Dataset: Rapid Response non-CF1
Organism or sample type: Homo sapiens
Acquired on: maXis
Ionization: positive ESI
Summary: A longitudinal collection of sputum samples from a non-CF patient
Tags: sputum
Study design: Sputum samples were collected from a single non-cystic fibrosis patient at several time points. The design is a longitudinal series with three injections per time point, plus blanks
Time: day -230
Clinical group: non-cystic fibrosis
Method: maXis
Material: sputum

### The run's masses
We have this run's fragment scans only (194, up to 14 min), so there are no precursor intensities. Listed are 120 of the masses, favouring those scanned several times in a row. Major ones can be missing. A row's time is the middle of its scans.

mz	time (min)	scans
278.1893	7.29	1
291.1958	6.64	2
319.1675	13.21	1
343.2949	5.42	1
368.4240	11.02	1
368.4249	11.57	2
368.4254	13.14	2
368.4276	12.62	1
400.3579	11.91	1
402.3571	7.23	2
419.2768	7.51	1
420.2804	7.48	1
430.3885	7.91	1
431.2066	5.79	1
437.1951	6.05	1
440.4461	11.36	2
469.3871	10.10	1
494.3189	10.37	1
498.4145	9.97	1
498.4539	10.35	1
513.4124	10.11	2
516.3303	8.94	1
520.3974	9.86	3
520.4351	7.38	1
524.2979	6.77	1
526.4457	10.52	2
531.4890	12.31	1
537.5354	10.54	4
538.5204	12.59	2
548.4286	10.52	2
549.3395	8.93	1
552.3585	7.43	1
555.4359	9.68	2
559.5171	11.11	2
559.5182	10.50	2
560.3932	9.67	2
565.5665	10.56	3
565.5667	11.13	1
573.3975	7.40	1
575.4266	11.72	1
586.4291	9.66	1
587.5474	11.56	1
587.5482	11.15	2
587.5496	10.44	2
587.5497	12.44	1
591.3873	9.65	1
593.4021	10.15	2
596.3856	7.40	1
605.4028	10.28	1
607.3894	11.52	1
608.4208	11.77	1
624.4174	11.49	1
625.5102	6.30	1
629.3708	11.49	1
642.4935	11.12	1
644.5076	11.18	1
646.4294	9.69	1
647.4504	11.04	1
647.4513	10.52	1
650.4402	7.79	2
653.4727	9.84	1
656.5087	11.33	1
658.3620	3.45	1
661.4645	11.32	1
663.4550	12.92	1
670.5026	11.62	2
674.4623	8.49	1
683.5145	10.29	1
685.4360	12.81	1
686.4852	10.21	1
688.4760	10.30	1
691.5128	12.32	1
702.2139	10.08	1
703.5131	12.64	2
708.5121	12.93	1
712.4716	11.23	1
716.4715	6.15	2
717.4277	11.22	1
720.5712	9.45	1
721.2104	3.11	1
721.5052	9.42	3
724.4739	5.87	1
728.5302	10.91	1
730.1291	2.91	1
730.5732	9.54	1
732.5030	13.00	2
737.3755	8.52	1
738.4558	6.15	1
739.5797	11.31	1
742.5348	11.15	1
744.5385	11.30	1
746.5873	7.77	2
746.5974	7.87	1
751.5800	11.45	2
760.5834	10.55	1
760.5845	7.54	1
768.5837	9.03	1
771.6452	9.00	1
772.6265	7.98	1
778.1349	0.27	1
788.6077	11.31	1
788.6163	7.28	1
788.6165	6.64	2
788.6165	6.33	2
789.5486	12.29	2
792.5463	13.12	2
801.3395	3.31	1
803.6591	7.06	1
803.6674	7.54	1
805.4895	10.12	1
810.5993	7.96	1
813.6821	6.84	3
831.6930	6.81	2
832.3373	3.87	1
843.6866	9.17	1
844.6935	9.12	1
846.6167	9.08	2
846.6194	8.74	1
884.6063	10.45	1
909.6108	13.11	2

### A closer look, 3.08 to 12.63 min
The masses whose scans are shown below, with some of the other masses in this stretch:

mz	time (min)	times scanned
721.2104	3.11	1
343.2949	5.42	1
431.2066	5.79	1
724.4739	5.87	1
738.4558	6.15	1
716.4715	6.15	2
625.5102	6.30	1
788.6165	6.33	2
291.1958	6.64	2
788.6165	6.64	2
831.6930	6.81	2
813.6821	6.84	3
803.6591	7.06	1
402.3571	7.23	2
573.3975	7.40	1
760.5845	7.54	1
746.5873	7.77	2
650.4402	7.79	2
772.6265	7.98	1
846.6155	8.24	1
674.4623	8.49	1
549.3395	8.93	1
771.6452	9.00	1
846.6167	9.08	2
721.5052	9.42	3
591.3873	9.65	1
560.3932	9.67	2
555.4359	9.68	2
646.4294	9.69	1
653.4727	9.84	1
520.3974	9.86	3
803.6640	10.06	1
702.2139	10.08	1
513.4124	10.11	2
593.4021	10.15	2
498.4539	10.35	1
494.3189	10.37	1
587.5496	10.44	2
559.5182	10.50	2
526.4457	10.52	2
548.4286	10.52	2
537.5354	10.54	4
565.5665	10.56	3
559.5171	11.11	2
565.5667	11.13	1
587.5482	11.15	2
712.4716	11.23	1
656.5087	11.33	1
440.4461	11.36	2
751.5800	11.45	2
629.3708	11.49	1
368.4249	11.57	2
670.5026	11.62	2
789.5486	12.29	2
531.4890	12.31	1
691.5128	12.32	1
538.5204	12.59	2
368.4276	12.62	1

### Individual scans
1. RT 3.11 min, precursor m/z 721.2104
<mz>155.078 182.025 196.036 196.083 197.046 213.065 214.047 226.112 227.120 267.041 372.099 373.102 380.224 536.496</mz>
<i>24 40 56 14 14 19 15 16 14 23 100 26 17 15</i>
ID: Best ion formula, uncertain: C32H38N6NaO8S2+. This ion alone may not settle the call.
Peak assignments:
155.078: C5H12N2NaO2+
227.120: C11H19N2OS+

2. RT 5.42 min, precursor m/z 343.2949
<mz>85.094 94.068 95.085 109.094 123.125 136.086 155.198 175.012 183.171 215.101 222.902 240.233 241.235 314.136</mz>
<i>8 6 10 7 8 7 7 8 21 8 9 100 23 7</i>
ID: Best ion formula, uncertain: C19H39N2O3+. This scan alone may not settle the call.
Peak assignments:
95.085: C7H11+
240.233: C15H30NO+ (C4H9NO2 lost)

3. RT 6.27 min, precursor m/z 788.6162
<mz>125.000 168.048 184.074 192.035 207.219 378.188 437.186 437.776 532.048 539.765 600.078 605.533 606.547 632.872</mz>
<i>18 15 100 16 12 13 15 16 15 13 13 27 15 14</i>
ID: Ion C44H87NO8P+, likely [M+H]+ of C44H86NO8P; structure open.

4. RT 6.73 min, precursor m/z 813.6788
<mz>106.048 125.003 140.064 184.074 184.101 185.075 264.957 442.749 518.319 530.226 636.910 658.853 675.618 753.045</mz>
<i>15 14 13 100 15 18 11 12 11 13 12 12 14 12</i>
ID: A weak lead: SM 42:2;O2, C47H93N2O6P, [M+H]+.

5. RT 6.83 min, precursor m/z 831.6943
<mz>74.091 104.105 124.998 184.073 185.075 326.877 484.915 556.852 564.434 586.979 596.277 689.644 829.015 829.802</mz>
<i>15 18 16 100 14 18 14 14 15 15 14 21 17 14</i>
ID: A weak lead: SM 42:1;O3, C47H95N2O7P, [M+H]+. Much of the strong signal is not assigned to this ion.

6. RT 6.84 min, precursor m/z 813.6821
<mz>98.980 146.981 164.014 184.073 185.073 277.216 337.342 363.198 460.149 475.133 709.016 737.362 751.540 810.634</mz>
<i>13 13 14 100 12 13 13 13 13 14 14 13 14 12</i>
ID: Best ion formula, uncertain: C47H94N2O6P+. Much of the strong signal is not assigned to this ion.

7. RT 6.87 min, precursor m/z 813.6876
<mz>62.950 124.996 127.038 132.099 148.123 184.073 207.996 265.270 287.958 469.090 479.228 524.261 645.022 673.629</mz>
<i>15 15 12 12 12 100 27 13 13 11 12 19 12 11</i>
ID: Best ion formula, uncertain: C47H94N2O6P+.

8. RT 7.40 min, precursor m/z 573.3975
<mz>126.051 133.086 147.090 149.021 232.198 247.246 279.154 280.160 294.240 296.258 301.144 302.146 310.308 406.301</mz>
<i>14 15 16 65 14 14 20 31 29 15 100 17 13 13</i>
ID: Best ion formula, uncertain: C31H57O9+. This ion alone may not settle the call. Much of the strong signal is not assigned to this ion.

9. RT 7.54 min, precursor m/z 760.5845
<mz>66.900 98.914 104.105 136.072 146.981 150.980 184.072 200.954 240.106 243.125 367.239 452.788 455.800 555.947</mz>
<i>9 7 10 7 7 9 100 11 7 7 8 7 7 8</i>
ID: Likely the lipid PC 34:1 (C42H82NO8P, [M+H]+).
Peak assignments:
150.980: C3H4O5P+
184.072: C5H15NO4P+
367.239: C21H36O3P+

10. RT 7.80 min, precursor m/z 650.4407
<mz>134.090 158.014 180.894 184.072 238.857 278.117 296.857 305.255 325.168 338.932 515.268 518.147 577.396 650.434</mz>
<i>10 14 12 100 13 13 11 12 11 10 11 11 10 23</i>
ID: A weak lead: PC 25:1;O, C33H64NO9P, [M+H]+.
Peak assignments:
184.072: C5H15NO4P+
278.117: C18H16NO2+
325.168: C20H23NO3+•
650.434: C33H65NO9P+ (precursor)

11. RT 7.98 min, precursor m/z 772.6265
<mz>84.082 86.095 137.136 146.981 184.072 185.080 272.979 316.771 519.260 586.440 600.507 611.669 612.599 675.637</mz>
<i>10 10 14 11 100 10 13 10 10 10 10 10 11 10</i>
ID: A weak lead: PC O-36:2, C44H86NO7P, [M+H]+.
Peak assignments:
184.072: C5H15NO4P+
185.080: C9H13O4+

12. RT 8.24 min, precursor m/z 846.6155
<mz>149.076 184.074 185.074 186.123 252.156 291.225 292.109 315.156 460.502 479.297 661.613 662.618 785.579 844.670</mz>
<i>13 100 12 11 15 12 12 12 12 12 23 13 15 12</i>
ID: A weak lead: PS 40:1, C46H88NO10P, [M+H]+. This scan alone may not settle the call.
Peak assignments:
184.074: C5H15NO4P+
292.109: C15H19NO3P+
315.156: C12H28O7P+
661.613: C43H81O4+ (C3H8NO6P lost)
662.618: C39H85NO4P+ (C7H4O6 lost)

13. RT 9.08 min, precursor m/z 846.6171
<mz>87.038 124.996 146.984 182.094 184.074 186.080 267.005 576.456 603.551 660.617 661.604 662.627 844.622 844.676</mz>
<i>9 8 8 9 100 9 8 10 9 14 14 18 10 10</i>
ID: A weak lead: PS 40:1, C46H88NO10P, [M+H]+. This scan alone may not settle the call.
Peak assignments:
146.984: C4H4O4P+
182.094: C6H17NO3P+
267.005: C11H8O6P+
603.551: C43H71O+

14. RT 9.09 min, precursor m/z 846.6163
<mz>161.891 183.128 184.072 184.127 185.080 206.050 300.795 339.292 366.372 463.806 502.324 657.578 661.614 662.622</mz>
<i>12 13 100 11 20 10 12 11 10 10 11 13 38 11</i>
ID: Best ion formula, uncertain: C46H89NO10P+.
Peak assignments:
184.072: C5H15NO4P+
185.080: C9H13O4+
339.292: C24H37N+•
366.372: C24H48NO+
657.578: C43H77O4+
661.614: C43H81O4+ (C3H8NO6P lost)
662.622: C39H85NO4P+ (C7H4O6 lost)

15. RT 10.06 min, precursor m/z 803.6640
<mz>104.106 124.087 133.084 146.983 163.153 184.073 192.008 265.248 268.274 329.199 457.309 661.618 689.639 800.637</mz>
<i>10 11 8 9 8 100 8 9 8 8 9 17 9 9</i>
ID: A weak lead: SM 40:1;O3, C45H91N2O7P, [M+H]+.
Peak assignments:
184.073: C5H15NO4P+

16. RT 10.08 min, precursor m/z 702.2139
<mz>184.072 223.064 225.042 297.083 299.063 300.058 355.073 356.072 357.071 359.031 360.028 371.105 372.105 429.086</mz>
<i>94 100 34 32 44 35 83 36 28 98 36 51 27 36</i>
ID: Likely siloxane background ion.

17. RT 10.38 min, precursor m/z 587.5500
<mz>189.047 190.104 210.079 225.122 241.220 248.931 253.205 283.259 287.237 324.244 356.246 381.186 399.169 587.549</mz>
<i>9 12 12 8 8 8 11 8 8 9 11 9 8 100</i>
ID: Best ion formula, uncertain: C36H72N2NaO2+. This ion alone may not settle the call.

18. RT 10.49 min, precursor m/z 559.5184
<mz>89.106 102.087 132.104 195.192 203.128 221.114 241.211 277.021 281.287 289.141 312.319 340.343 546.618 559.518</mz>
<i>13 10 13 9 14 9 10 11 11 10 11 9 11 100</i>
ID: Best ion formula, uncertain: C34H68N2NaO2+. This ion alone may not settle the call.

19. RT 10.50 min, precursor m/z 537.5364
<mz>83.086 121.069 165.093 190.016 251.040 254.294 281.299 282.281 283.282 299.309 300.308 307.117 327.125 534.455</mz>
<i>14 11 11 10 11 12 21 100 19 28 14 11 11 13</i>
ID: Best ion formula, uncertain: C34H69N2O2+. This scan alone may not settle the call. Much of the strong signal is not assigned to this ion.

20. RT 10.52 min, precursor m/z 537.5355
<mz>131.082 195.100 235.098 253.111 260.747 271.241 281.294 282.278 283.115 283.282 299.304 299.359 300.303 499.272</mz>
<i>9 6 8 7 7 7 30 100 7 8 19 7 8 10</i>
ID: Best ion formula, uncertain: C34H69N2O2+.
Peak assignments:
131.082: C5H11N2O2+
271.241: C20H31+
281.294: C18H37N2+
282.278: C18H36NO+
299.304: C18H39N2O+
Ranked candidates for C34H68N2O2 [M+H]+:
N-[2-(hexadecanoylamino)ethyl]hexadecanamide, CCCCCCCCCCCCCCCC(=O)NCCNC(=O)CCCCCCCCCCCCCCC 0.38
2-hexyl-N-[2-(2-hexyldecanoylamino)ethyl]decanamide, CCCCCCCCC(CCCCCC)C(=O)NCCNC(=O)C(CCCCCC)CCCCCCCC 0.03
something else 0.59

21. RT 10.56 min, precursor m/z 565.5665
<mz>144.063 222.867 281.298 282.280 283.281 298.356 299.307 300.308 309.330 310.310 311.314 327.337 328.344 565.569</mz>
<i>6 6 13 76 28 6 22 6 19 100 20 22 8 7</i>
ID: Best ion formula, uncertain: C36H73N2O2+.
Peak assignments:
282.280: C18H36NO+
310.310: C20H40NO+
327.337: C20H43N2O+
565.569: C36H73N2O2+ (precursor)
Ranked candidates for C36H72N2O2 [M+H]+:
N-[2-(hexadecanoylamino)ethyl]octadecanamide, CCCCCCCCCCCCCCCCCC(=O)NCCNC(=O)CCCCCCCCCCCCCCC 0.20
N-[4-(hexadecanoylamino)butyl]hexadecanamide, CCCCCCCCCCCCCCCC(=O)NCCCCNC(=O)CCCCCCCCCCCCCCC 0.11
something else 0.69

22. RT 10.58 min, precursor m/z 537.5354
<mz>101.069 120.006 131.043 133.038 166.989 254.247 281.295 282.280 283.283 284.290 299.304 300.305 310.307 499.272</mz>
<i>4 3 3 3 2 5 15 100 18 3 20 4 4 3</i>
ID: [M+H]+ of C34H68N2O2; a weak lead is N-[2-(hexadecanoylamino)ethyl]hexadecanamide, CCCCCCCCCCCCCCCC(=O)NCCNC(=O)CCCCCCCCCCCCCCC or something close to it.
Peak assignments:
254.247: C16H32NO+
281.295: C18H37N2+
282.280: C18H36NO+
299.304: C18H39N2O+

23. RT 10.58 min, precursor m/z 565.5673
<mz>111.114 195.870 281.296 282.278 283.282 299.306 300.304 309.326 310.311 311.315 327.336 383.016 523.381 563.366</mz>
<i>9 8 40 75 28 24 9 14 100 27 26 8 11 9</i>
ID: Best ion formula, uncertain: C36H73N2O2+.
Peak assignments:
281.296: C18H37N2+
282.278: C18H36NO+
299.306: C18H39N2O+
309.326: C20H41N2+
310.311: C20H40NO+
327.336: C20H43N2O+
Ranked candidates for C36H72N2O2 [M+H]+:
N-[2-(hexadecanoylamino)ethyl]octadecanamide, CCCCCCCCCCCCCCCCCC(=O)NCCNC(=O)CCCCCCCCCCCCCCC 0.29
N-[4-(hexadecanoylamino)butyl]hexadecanamide, CCCCCCCCCCCCCCCC(=O)NCCCCNC(=O)CCCCCCCCCCCCCCC 0.06
something else 0.65

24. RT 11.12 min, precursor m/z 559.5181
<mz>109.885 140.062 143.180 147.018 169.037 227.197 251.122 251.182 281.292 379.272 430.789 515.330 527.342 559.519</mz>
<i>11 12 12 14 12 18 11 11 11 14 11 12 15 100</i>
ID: Ion formula C34H68N2NaO2+; adduct and structure open. This ion alone may not settle the call.

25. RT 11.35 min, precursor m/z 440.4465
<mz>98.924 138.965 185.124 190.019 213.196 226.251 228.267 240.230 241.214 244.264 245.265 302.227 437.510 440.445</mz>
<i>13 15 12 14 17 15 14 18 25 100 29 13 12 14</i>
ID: Best ion formula, uncertain: C28H58NO2+. Much of the strong signal is not assigned to this ion.

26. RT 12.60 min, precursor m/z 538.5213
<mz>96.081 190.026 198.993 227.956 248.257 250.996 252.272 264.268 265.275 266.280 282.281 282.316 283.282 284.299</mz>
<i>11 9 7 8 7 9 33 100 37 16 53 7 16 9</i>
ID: A weak lead: Cer 34:1;O2, C34H67NO3, [M+H]+.
Peak assignments:
96.081: C6H10N+
264.268: C18H34N+
282.316: C19H40N+

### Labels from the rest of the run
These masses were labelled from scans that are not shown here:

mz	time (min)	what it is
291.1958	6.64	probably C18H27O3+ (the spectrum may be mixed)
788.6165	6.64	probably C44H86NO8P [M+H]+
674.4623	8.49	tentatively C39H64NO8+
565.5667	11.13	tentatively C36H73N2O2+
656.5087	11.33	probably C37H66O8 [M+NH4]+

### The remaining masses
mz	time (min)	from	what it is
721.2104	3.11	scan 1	tentatively C32H38N6NaO8S2+
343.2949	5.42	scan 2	tentatively C19H39N2O3+
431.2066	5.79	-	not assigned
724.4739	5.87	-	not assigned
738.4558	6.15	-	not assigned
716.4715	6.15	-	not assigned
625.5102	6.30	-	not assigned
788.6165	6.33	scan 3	probably C44H86NO8P [M+H]+
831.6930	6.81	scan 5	tentatively SM 42:1;O3, C47H95N2O7P [M+H]+ (the spectrum may be mixed)
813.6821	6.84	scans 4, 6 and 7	tentatively SM 42:2;O2, C47H93N2O6P [M+H]+
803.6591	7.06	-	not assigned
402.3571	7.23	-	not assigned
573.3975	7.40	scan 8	tentatively C31H57O9+ (the spectrum may be mixed)
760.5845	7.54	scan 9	likely PC 34:1, C42H82NO8P [M+H]+
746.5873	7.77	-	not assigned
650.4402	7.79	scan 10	tentatively PC 25:1;O, C33H64NO9P [M+H]+
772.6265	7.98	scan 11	tentatively PC O-36:2, C44H86NO7P [M+H]+
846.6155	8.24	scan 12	tentatively PS 40:1, C46H88NO10P [M+H]+
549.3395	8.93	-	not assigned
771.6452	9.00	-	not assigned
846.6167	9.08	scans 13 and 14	tentatively PS 40:1, C46H88NO10P [M+H]+
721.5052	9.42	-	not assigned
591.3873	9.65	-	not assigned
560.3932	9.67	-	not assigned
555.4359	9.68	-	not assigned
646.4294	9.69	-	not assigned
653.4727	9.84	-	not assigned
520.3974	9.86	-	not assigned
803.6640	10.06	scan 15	tentatively SM 40:1;O3, C45H91N2O7P [M+H]+
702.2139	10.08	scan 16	probably a siloxane background ion
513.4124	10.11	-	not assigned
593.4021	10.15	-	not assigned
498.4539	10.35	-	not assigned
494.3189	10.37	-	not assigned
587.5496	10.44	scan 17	tentatively C36H72N2NaO2+
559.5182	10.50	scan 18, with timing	probably [M+Na]+ of the molecule that gives 537.5354 (tentatively N-[2-(hexadecanoylamino)ethyl]hexadecanamide or an isomer), usually a lab contaminant
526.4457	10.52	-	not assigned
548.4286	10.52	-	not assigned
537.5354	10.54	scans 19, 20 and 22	tentatively N-[2-(hexadecanoylamino)ethyl]hexadecanamide or an isomer, C34H68N2O2 [M+H]+, usually a lab contaminant
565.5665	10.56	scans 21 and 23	tentatively C36H73N2O2+
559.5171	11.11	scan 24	probably C34H68N2NaO2+
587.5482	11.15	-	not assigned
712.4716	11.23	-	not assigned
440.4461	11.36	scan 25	tentatively C28H58NO2+ (the spectrum may be mixed)
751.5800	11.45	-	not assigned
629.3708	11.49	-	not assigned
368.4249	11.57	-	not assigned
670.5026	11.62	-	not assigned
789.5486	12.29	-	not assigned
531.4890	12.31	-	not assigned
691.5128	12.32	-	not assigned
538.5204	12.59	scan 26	tentatively Cer 34:1;O2, C34H67NO3 [M+H]+
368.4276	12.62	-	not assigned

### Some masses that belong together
- At 10.54 min, 2 masses probably come from one molecule, tentatively N-[2-(hexadecanoylamino)ethyl]hexadecanamide or an isomer (C34H68N2O2), usually a lab contaminant: 537.5354 [M+H]+ and 559.5182 [M+Na]+.